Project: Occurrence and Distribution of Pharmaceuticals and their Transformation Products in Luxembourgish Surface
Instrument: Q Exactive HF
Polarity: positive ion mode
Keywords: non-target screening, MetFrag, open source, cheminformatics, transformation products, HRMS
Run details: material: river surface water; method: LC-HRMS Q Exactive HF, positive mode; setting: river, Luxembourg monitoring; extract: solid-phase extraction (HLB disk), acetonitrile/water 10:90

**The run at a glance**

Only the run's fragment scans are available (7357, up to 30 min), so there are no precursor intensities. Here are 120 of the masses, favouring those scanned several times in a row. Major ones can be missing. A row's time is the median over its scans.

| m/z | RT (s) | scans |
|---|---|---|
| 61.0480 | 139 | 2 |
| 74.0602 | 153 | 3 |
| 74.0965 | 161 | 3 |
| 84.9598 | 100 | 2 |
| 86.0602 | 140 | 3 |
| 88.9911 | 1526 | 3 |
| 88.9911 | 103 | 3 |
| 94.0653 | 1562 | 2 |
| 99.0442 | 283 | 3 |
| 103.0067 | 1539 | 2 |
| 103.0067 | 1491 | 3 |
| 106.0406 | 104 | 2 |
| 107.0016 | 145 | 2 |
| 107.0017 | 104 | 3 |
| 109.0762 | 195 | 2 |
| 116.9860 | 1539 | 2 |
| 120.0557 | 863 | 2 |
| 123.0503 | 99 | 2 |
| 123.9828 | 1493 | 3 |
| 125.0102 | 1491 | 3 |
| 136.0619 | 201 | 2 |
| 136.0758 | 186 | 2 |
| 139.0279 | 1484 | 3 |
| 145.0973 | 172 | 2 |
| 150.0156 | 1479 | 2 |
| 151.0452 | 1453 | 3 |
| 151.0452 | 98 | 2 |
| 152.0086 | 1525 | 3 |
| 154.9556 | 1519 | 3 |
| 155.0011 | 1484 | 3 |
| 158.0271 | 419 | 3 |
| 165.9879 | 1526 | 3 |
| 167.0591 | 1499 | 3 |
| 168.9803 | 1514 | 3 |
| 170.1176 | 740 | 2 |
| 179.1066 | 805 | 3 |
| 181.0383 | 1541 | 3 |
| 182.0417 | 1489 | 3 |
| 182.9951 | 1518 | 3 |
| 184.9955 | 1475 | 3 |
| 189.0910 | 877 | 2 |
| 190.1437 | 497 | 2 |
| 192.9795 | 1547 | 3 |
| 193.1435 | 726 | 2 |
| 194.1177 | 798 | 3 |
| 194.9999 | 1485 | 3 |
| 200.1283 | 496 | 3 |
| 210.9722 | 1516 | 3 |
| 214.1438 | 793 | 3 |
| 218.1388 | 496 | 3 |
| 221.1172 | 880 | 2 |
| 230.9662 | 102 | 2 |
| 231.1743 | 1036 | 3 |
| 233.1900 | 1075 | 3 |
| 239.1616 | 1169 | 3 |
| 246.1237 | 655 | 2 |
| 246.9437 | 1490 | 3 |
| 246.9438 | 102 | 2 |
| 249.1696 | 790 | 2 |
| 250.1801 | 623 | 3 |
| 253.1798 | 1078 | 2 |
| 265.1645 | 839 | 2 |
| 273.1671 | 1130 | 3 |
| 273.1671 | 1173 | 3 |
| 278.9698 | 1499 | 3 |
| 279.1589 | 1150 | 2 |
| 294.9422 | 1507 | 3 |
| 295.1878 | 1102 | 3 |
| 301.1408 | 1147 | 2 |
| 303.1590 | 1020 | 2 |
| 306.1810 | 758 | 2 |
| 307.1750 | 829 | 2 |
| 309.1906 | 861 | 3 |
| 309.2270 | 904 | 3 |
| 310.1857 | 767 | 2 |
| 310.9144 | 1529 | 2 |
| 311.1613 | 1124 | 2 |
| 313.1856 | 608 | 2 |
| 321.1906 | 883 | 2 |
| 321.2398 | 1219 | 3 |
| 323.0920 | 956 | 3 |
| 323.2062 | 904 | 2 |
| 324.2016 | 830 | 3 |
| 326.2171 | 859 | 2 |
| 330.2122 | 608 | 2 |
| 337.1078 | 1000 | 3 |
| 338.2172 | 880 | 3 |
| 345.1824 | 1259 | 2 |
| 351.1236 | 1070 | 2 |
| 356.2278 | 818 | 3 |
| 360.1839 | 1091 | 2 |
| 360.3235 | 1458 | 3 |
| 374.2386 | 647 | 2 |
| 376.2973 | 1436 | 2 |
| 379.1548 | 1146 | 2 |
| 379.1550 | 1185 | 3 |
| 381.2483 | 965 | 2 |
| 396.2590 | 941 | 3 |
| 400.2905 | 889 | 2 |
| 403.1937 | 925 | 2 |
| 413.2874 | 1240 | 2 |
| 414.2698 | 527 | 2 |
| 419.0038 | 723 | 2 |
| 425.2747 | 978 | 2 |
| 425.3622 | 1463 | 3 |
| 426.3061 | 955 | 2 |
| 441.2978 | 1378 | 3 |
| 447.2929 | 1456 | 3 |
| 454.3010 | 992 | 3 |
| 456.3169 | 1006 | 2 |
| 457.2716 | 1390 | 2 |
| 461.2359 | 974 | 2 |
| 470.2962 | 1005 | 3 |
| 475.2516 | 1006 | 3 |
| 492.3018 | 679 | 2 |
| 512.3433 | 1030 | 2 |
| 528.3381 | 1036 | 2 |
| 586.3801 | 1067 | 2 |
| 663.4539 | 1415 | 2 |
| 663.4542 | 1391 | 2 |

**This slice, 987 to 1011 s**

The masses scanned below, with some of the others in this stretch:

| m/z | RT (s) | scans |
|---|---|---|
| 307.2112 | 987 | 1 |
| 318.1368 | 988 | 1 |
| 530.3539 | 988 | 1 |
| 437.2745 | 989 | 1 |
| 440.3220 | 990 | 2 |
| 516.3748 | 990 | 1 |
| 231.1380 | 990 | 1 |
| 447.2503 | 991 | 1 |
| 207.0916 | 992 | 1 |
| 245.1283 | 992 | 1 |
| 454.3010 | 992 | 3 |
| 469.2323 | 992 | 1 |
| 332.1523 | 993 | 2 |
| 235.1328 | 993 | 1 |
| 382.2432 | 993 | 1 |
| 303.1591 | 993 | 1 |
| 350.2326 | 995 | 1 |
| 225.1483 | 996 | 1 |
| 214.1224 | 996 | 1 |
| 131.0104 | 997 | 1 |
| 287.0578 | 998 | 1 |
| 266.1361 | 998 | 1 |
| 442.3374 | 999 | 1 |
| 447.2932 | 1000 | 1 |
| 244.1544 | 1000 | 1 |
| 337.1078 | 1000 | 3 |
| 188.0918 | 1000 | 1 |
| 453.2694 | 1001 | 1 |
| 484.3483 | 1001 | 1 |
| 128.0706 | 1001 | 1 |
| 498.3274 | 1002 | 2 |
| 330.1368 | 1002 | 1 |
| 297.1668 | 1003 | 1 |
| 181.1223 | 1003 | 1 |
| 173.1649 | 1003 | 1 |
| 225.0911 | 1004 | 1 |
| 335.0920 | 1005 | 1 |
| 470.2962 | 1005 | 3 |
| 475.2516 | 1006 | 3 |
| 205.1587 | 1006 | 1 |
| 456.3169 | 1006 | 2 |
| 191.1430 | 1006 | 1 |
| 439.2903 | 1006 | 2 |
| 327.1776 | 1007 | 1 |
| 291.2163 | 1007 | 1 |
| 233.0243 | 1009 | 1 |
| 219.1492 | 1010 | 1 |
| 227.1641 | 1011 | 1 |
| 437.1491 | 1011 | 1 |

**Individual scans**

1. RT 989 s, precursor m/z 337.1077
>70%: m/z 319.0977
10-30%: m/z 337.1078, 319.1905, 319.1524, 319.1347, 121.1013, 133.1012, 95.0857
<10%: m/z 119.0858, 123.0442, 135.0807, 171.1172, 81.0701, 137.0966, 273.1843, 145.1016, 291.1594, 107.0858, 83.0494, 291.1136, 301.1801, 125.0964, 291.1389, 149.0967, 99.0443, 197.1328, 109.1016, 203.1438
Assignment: Precursor ion composition C20H17O5+; no structure assigned.
Peaks: 81.0701 C6H9+; 83.0494 C5H7O+; 99.0443 C5H7O2+; 107.0858 C8H11+; 119.0858 C9H11+; 123.0442 C7H7O2+; 135.0807 C9H11O+; 319.0977 C20H15O4+ (loss of H2O); 337.1078 C20H17O5+ precursor

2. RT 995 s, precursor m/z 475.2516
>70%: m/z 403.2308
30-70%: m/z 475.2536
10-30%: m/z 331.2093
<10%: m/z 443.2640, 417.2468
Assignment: Tentative composition C21H40NaO10+. Confidence 0.56.
Peaks: 331.2093 C15H32NaO6+ (loss of C6H8O4); 403.2308 C18H36NaO8+ (loss of C3H4O2); 475.2536 C21H40NaO10+ precursor
Ranked candidates for C21H40O10 [M+Na]+: CCCCCC(=O)OCCOCCOCCOCCOCCOCCOCCC(=O)O: 10%; C=CC(=O)OCCOCCOCCOCCOCCOCCOCCOCCOCC: 4%; other: 86%

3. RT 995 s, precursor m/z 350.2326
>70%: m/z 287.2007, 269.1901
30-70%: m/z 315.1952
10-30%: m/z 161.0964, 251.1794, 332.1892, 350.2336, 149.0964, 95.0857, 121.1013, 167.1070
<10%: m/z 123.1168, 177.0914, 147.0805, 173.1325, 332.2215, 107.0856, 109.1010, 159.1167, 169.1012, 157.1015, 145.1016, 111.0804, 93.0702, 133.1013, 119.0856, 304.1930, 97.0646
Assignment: Composition C20H32NO4+; not identified further. Confidence 1.00.
Peaks: 93.0702 C7H9+; 95.0857 C7H11+; 97.0646 C6H9O+; 107.0856 C8H11+; 109.1010 C8H13+; 111.0804 C7H11O+; 119.0856 C9H11+; 121.1013 C9H13+; 123.1168 C9H15+; 133.1013 C10H13+; 145.1016 C11H13+; 147.0805 C10H11O+; 149.0964 C10H13O+; 157.1015 C12H13+ (loss of C8H19NO4); 159.1167 C12H15+ (loss of C8H17NO4); 161.0964 C11H13O+ (loss of C9H19NO3); 167.1070 C10H15O2+ (loss of C10H17NO2); 169.1012 C13H13+; 173.1325 C13H17+ (loss of C7H15NO4); 177.0914 C11H13O2+ (loss of C9H19NO2); 251.1794 C19H23+; 269.1901 C19H25O+; 287.2007 C19H27O2+ (loss of CH5NO2); 315.1952 C20H27O3+ (loss of H2O + NH3); 332.2215 C20H30NO3+ (loss of H2O); 350.2336 C20H32NO4+ precursor

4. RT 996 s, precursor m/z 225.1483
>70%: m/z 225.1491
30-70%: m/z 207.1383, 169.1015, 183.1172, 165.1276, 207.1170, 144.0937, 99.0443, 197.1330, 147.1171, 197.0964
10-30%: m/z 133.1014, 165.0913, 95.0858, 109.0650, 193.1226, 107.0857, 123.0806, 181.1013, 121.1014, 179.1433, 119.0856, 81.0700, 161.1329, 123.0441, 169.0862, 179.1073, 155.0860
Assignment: Ion C13H21O3+, likely [M+H]+ of C13H20O3; structure open. Confidence 0.78.
Peaks: 81.0700 C6H9+ (loss of C7H12O3); 95.0858 C7H11+ (loss of C6H10O3); 99.0443 C5H7O2+ (loss of C8H14O); 107.0857 C8H11+ (loss of C5H10O3); 109.0650 C7H9O+ (loss of C6H12O2); 119.0856 C9H11+ (loss of C4H10O3); 121.1014 C9H13+ (loss of C4H8O3); 123.0441 C7H7O2+ (loss of C6H14O); 123.0806 C8H11O+ (loss of C5H10O2); 133.1014 C10H13+ (loss of C3H8O3); 144.0937 C11H12+•; 147.1171 C11H15+ (loss of C2H6O3); 155.0860 C12H11+; 161.1329 C12H17+ (loss of CH2O2 + H2O); 165.0913 C10H13O2+ (loss of C3H8O); 165.1276 C11H17O+ (loss of C2H4O2); 169.0862 C9H13O3+ (loss of C4H8); 179.1073 C11H15O2+ (loss of C2H6O); 179.1433 C12H19O+ (loss of CH2O2); 193.1226 C12H17O2+ (loss of CH4O); 207.1383 C13H19O2+ (loss of H2O); 225.1491 C13H21O3+ precursor

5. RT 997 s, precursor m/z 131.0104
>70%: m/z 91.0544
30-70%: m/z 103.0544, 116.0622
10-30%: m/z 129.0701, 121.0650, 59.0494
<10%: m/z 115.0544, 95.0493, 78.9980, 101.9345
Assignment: Reads as inorganic or metal-containing ion. A better scan would help confirm this. Confidence 0.78.

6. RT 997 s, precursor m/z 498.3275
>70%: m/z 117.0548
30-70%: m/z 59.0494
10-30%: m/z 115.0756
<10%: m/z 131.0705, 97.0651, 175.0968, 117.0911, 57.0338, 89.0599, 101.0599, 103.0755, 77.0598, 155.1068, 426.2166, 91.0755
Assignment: Tentative composition C23H48NO10+. Confidence 0.66.
Peaks: 59.0494 C3H7O+; 115.0756 C6H11O2+; 117.0548 C5H9O3+; 131.0705 C6H11O3+

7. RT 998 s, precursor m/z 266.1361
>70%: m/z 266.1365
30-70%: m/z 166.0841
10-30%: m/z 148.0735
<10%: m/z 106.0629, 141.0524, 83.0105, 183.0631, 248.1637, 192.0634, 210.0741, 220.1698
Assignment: Tentatively Icaridin acid, CCC(C)OC(=O)N1CCCCC1CC(=O)O or a related isomer (C12H21NO4, [M+Na]+). Confidence 0.58.
Peaks: 83.0105 C2H4NaO2+ (loss of C10H17NO2); 106.0629 C5H9NNa+ (loss of C7H12O4); 141.0524 C5H10NaO3+ (loss of C7H11NO); 148.0735 C7H11NNaO+ (loss of C5H10O3); 166.0841 C7H13NNaO2+ (loss of C5H8O2); 183.0631 C7H12NaO4+ (loss of C5H9N); 192.0634 C8H11NNaO3+ (loss of C4H10O); 266.1365 C12H21NNaO4+ precursor

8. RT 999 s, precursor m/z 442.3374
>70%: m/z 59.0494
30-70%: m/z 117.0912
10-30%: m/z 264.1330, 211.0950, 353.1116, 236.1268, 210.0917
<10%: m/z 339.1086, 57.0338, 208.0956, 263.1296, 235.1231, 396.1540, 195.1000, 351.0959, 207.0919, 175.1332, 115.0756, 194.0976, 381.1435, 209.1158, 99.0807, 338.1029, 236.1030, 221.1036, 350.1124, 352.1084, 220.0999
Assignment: Likely PPG (7), CC(O)COC(C)COC(C)COC(C)COC(C)COC(C)COC(C)CO (C21H44O8, [M+NH4]+). Confidence 0.83.
Peaks: 57.0338 C3H5O+; 59.0494 C3H7O+; 115.0756 C6H11O2+; 117.0912 C6H13O2+; 175.1332 C9H19O3+
Ranked candidates for C21H44O8 [M+NH4]+: PPG (7), CC(O)COC(C)COC(C)COC(C)COC(C)COC(C)COC(C)CO: 83%; other: 17%

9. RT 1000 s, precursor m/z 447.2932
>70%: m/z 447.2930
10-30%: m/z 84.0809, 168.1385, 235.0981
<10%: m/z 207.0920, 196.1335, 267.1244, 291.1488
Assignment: Appears at about the same time as scan 8, and together they fit one molecule, C21H44O8, as [M+NH4]+ there and [M+Na]+ here. From this scan alone: By mass alone: 168.1385 C10H18NO+, 84.0809 C5H10N+. Often a marker: 84.0809 (lysine or pipecolate immonium); isomers are possible. No formula scored well. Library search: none.

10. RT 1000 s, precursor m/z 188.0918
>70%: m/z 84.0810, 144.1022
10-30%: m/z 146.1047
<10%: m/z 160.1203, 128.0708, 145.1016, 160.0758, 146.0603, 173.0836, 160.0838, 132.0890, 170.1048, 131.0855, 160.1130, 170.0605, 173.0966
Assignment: Ion C8H14NO4+, likely [M+H]+ of C8H13NO4; structure open. Confidence 0.75.
Peaks: 84.0810 C5H10N+ (loss of C3H4O4); 128.0708 C6H10NO2+ (loss of C2H4O2); 144.1022 C7H14NO2+ (loss of CO2)

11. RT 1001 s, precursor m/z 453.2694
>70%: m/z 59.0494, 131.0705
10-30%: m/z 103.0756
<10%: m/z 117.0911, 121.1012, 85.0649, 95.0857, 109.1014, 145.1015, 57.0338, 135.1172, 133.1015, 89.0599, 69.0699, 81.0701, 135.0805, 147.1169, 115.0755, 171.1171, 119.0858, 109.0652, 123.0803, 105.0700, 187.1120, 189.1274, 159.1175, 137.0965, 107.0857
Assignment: Tentative composition C21H41O10+. Confidence 0.56.
Peaks: 59.0494 C3H7O+; 103.0756 C5H11O2+; 117.0911 C6H13O2+; 121.1012 C9H13+; 131.0705 C6H11O3+

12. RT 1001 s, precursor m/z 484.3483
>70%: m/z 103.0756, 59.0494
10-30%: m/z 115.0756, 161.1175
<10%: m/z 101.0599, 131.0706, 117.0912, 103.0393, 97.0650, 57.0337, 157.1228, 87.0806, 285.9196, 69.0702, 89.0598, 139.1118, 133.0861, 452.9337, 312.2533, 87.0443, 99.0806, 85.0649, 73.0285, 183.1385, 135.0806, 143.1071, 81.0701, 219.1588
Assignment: Tentative composition C23H50NO9+. Confidence 0.57.
Peaks: 57.0337 C3H5O+; 59.0494 C3H7O+; 97.0650 C6H9O+; 101.0599 C5H9O2+; 103.0393 C4H7O3+; 103.0756 C5H11O2+; 115.0756 C6H11O2+; 117.0912 C6H13O2+; 131.0706 C6H11O3+; 161.1175 C8H17O3+

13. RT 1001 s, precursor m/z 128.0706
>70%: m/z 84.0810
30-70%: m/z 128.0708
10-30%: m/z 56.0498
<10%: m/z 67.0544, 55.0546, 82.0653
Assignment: Ion C6H10NO2+, likely [M+H]+ of C6H9NO2; structure open. Confidence 0.86.
Peaks: 56.0498 C3H6N+ (loss of C3H4O2); 84.0810 C5H10N+ (loss of CO2); 128.0708 C6H10NO2+ precursor
Ranked candidates for C6H9NO2 [M+H]+: O=C(O)C1=NCCCC1: 16%; 5-ethenyl-4-methyl-1,3-oxazolidin-2-one, C=CC1OC(=O)NC1C: 3%; 5-[(E)-prop-1-enyl]-1,3-oxazolidin-2-one, CC=CC1CNC(=O)O1: 3%; other: 78%

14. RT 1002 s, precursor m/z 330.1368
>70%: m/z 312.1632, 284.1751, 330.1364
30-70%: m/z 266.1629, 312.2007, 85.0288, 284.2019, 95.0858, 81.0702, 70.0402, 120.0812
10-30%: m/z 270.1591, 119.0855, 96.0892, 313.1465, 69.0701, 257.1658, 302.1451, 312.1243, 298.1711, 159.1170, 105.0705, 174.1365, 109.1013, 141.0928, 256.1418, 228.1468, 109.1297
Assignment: By mass alone: 159.1170 C12H15+, 120.0812 C8H10N+, 119.0855 C9H11+, 109.1013 C8H13+, 105.0705 C8H9+, 95.0858 C7H11+, 85.0288 C4H5O2+, 81.0702 C6H9+, 70.0402 C2H4N3+, 69.0701 C5H9+. Often a marker: 120.0812 (phenylalanine immonium); isomers are possible. No formula scored well. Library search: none.

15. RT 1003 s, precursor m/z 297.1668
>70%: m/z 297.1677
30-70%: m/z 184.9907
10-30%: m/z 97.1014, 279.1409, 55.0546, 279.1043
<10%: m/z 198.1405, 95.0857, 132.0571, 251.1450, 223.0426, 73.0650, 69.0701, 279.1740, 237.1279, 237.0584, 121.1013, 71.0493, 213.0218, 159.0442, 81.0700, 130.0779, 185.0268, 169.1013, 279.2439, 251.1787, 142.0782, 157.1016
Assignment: By mass alone: 169.1013 C13H13+, 157.1016 C12H13+, 121.1013 C9H13+, 97.1014 C7H13+, 95.0857 C7H11+, 81.0700 C6H9+, 73.0650 C4H9O+, 71.0493 C4H7O+, 69.0701 C5H9+, 55.0546 C4H7+. No formula scored well. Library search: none.

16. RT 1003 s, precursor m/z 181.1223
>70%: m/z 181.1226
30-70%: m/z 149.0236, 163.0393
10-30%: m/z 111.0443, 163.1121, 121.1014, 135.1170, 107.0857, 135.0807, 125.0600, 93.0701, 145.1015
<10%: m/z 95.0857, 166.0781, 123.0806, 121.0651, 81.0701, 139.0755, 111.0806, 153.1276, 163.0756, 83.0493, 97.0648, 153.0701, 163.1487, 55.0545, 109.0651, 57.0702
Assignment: Composition C11H17O2+; not identified further. Confidence 0.99.
Peaks: 55.0545 C4H7+ (loss of C7H10O2); 57.0702 C4H9+ (loss of C7H8O2); 81.0701 C6H9+ (loss of C5H8O2); 83.0493 C5H7O+ (loss of C6H10O); 93.0701 C7H9+ (loss of C4H8O2); 95.0857 C7H11+ (loss of C4H6O2); 97.0648 C6H9O+ (loss of C5H8O); 107.0857 C8H11+ (loss of C3H6O2); 109.0651 C7H9O+ (loss of C4H8O); 111.0443 C6H7O2+ (loss of C5H10); 111.0806 C7H11O+ (loss of C4H6O); 121.0651 C8H9O+ (loss of C3H8O); 121.1014 C9H13+ (loss of C2H4O2); 123.0806 C8H11O+ (loss of C3H6O); 125.0600 C7H9O2+ (loss of C4H8); 135.0807 C9H11O+ (loss of C2H6O); 135.1170 C10H15+ (loss of CH2O2); 139.0755 C8H11O2+ (loss of C3H6); 145.1015 C11H13+ (loss of 2 H2O); 153.1276 C10H17O+ (loss of CO); 163.1121 C11H15O+ (loss of H2O); 181.1226 C11H17O2+ precursor

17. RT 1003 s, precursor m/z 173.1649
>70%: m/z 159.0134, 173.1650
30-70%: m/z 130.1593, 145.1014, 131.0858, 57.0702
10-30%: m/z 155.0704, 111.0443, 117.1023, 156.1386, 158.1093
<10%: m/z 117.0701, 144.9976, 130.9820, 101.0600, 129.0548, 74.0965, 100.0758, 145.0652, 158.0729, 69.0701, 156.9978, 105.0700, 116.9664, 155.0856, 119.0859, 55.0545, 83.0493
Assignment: Ion C9H21N2O+, likely [M+H]+ of C9H20N2O; structure open.

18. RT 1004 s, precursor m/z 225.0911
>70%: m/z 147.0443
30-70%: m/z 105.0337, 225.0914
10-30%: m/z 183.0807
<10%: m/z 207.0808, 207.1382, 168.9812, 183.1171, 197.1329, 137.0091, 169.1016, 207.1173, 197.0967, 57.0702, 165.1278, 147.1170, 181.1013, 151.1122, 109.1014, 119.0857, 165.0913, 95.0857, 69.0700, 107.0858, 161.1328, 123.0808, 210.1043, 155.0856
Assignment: Tentatively 4-Hydroxychalcone, O=C(C=Cc1ccc(O)cc1)c1ccccc1 or a related isomer (C15H12O2, [M+H]+). Confidence 0.62.
Peaks: 105.0337 C7H5O+ (loss of C8H8O); 147.0443 C9H7O2+ (loss of C6H6); 169.1016 C13H13+ (loss of C2O2); 183.0807 C13H11O+ (loss of C2H2O); 197.0967 C14H13O+ (loss of CO); 207.0808 C15H11O+ (loss of H2O); 225.0914 C15H13O2+ precursor
Ranked candidates for C15H12O2 [M+H]+: 4-Hydroxychalcone, O=C(C=Cc1ccc(O)cc1)c1ccccc1: 22%; 6-(3-oxo-3-phenylprop-1-enyl)cyclohexa-2,4-dien-1-one, O=C(C=CC1C=CC=CC1=O)c1ccccc1: 5%; other: 73%

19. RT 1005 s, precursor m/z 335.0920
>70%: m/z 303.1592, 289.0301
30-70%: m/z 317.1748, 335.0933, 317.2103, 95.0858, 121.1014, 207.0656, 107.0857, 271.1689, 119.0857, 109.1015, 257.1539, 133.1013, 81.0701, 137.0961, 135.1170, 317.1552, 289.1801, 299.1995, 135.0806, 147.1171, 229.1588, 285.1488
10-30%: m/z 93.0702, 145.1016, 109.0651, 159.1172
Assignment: By mass alone: 135.0806 C9H11O+, 133.1013 C10H13+, 121.1014 C9H13+, 119.0857 C9H11+, 109.1015 C8H13+, 109.0651 C7H9O+, 107.0857 C8H11+, 95.0858 C7H11+, 93.0702 C7H9+, 81.0701 C6H9+. No formula scored well. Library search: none.

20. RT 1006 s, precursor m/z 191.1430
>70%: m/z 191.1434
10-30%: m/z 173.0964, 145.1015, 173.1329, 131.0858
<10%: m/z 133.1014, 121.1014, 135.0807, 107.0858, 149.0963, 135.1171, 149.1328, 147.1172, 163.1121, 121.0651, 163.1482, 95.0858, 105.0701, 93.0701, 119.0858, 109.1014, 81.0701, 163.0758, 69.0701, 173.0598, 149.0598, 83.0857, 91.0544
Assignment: Composition C13H19O+; not identified further. Confidence 1.00.
Peaks: 69.0701 C5H9+ (loss of C8H10O); 81.0701 C6H9+ (loss of C7H10O); 83.0857 C6H11+ (loss of C7H8O); 91.0544 C7H7+ (loss of C6H12O); 93.0701 C7H9+ (loss of C6H10O); 95.0858 C7H11+ (loss of C6H8O); 105.0701 C8H9+ (loss of C5H10O); 107.0858 C8H11+ (loss of C5H8O); 109.1014 C8H13+ (loss of C5H6O); 119.0858 C9H11+ (loss of C4H8O); 121.0651 C8H9O+ (loss of C5H10); 121.1014 C9H13+ (loss of C4H6O); 131.0858 C10H11+ (loss of C3H8O); 133.1014 C10H13+ (loss of C3H6O); 135.0807 C9H11O+ (loss of C4H8); 135.1171 C10H15+ (loss of C3H4O); 145.1015 C11H13+ (loss of C2H6O); 147.1172 C11H15+ (loss of C2H4O); 149.0963 C10H13O+ (loss of C3H6); 149.1328 C11H17+ (loss of C2H2O); 163.1121 C11H15O+ (loss of C2H4); 163.1482 C12H19+ (loss of CO); 173.1329 C13H17+ (loss of H2O); 191.1434 C13H19O+ precursor

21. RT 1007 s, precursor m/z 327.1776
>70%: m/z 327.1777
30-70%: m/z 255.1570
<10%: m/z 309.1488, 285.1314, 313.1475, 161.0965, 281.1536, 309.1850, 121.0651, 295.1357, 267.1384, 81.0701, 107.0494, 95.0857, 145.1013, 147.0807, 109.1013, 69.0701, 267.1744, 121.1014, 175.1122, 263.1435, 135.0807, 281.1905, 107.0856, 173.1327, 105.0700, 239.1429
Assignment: Tentative composition C15H28NaO6+. Confidence 0.77.
Peaks: 69.0701 C5H9+; 81.0701 C6H9+; 95.0857 C7H11+; 107.0494 C7H7O+; 107.0856 C8H11+; 109.1013 C8H13+; 121.0651 C8H9O+; 121.1014 C9H13+; 135.0807 C9H11O+; 145.1013 C11H13+; 147.0807 C10H11O+; 161.0965 C11H13O+; 173.1327 C13H17+; 175.1122 C12H15O+; 255.1570 C12H24NaO4+ (loss of C3H4O2); 285.1314 C12H22NaO6+ (loss of C3H6); 327.1777 C15H28NaO6+ precursor

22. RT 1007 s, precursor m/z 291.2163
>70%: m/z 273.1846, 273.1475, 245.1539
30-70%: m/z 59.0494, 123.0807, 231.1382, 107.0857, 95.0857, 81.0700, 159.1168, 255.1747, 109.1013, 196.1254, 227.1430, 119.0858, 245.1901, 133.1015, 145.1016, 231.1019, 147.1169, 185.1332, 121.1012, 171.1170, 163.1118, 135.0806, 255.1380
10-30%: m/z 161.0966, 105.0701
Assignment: Tentative composition C15H31O5+. A better scan would help confirm this. Confidence 0.84.
Peaks: 59.0494 C3H7O+; 81.0700 C6H9+; 95.0857 C7H11+; 105.0701 C8H9+; 107.0857 C8H11+; 109.1013 C8H13+; 119.0858 C9H11+; 121.1012 C9H13+; 123.0807 C8H11O+; 133.1015 C10H13+; 135.0806 C9H11O+; 145.1016 C11H13+; 147.1169 C11H15+; 159.1168 C12H15+

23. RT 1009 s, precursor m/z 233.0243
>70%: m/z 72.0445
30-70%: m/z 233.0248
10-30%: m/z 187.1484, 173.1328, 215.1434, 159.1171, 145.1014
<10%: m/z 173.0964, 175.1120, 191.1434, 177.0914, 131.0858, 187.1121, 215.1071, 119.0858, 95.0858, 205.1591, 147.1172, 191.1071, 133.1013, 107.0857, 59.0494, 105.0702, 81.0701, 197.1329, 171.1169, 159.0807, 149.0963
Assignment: Tentatively Diuron, CN(C)C(=O)Nc1ccc(Cl)c(Cl)c1 (C9H10Cl2N2O, [M+H]+). Confidence 0.65. Class: Benzene and substituted derivatives.
Peaks: 59.0494 C3H7O+ (loss of C6H4Cl2N2); 72.0445 C3H6NO+ (loss of C6H5Cl2N); 81.0701 C6H9+ (loss of C3H2Cl2N2O); 95.0858 C7H11+ (loss of C2Cl2N2O); 105.0702 C8H9+ (loss of CH2Cl2N2O); 107.0857 C8H11+ (loss of CCl2N2O); 119.0858 C9H11+ (loss of Cl2N2O); 233.0248 C9H11Cl2N2O+ precursor
Ranked candidates for C9H10Cl2N2O [M+H]+: Diuron, CN(C)C(=O)Nc1ccc(Cl)c(Cl)c1: 65%; other: 35%

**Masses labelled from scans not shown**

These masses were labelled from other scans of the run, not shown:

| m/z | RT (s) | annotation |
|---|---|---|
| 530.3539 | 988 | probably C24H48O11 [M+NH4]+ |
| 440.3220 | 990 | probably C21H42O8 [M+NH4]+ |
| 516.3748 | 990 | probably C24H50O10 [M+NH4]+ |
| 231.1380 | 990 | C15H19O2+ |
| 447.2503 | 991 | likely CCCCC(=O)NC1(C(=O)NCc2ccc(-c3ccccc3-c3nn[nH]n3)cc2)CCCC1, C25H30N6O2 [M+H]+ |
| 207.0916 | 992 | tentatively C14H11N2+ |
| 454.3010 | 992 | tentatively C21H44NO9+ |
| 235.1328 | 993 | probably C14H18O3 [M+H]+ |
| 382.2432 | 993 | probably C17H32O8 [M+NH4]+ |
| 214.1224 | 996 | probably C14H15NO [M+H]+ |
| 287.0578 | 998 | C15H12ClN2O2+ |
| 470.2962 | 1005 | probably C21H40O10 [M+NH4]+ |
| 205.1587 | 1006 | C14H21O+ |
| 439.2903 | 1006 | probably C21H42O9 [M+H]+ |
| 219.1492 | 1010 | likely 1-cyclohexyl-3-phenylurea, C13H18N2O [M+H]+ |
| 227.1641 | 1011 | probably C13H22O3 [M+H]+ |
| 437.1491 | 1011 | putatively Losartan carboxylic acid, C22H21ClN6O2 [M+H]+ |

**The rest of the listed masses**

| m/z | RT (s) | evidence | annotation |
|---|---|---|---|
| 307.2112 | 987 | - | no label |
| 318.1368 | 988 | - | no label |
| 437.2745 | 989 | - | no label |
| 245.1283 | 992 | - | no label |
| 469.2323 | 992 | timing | probably [M+Na]+ of the molecule that gives 447.2503 (C25H30N6O2) |
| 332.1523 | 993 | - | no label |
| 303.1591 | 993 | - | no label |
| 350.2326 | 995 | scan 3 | C20H32NO4+ |
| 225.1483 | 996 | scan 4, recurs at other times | probably C13H20O3 [M+H]+ (perhaps background, or a peak's tail) |
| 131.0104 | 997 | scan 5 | probably an inorganic or metal-containing ion |
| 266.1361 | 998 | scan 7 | tentatively Icaridin acid or an isomer, C12H21NO4 [M+Na]+ |
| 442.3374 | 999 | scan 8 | likely PPG (7), C21H44O8 [M+NH4]+, usually a lab contaminant |
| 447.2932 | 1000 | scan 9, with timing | probably [M+Na]+ of the molecule that gives 442.3374 (likely PPG (7)), usually a lab contaminant |
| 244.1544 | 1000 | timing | probably [M+H]+ of the molecule that gives 266.1361 (tentatively Icaridin acid or an isomer) |
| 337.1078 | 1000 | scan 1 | C20H17O5+ |
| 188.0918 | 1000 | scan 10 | probably C8H13NO4 [M+H]+ |
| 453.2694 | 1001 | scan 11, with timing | probably [M+H]+ of the molecule that gives 470.2962 (C21H40O10) |
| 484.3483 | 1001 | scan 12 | tentatively C23H50NO9+ |
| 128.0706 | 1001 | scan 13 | probably C6H9NO2 [M+H]+ |
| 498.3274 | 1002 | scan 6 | tentatively C23H48NO10+ |
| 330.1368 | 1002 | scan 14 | no label |
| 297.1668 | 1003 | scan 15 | no label |
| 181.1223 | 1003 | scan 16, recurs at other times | C11H17O2+ (perhaps background, or a peak's tail) |
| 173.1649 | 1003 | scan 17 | probably C9H20N2O [M+H]+ |
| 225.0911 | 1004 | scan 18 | tentatively 4-Hydroxychalcone or an isomer, C15H12O2 [M+H]+ |
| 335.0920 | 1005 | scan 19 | no label |
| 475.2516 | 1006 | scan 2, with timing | probably [M+Na]+ of the molecule that gives 470.2962 (C21H40O10) |
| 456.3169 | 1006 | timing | probably [M+NH4]+ of the molecule that gives 439.2903 (C21H42O9) |
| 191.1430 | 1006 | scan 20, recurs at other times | C13H19O+ (perhaps background, or a peak's tail) |
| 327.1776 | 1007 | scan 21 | tentatively C15H28NaO6+ |
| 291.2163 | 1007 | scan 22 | tentatively C15H31O5+ |
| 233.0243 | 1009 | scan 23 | tentatively Diuron, C9H10Cl2N2O [M+H]+ |

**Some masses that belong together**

- At 991 s, 2 masses probably come from one molecule, likely CCCCC(=O)NC1(C(=O)NCc2ccc(-c3ccccc3-c3nn[nH]n3)cc2)CCCC1 (C25H30N6O2): 447.2503 [M+H]+ and 469.2323 [M+Na]+.
- At 998 s, 2 masses probably come from one molecule, tentatively Icaridin acid or an isomer (C12H21NO4): 266.1361 [M+Na]+ and 244.1544 [M+H]+.
- At 999 s, 2 masses probably come from one molecule, likely PPG (7) (C21H44O8), usually a lab contaminant: 442.3374 [M+NH4]+ and 447.2932 [M+Na]+.
- At 1005 s, 3 masses probably come from one molecule, C21H40O10: 470.2962 [M+NH4]+, 453.2694 [M+H]+ and 475.2516 [M+Na]+.
- At 1006 s, 2 masses probably come from one molecule, C21H42O9: 439.2903 [M+H]+ and 456.3169 [M+NH4]+.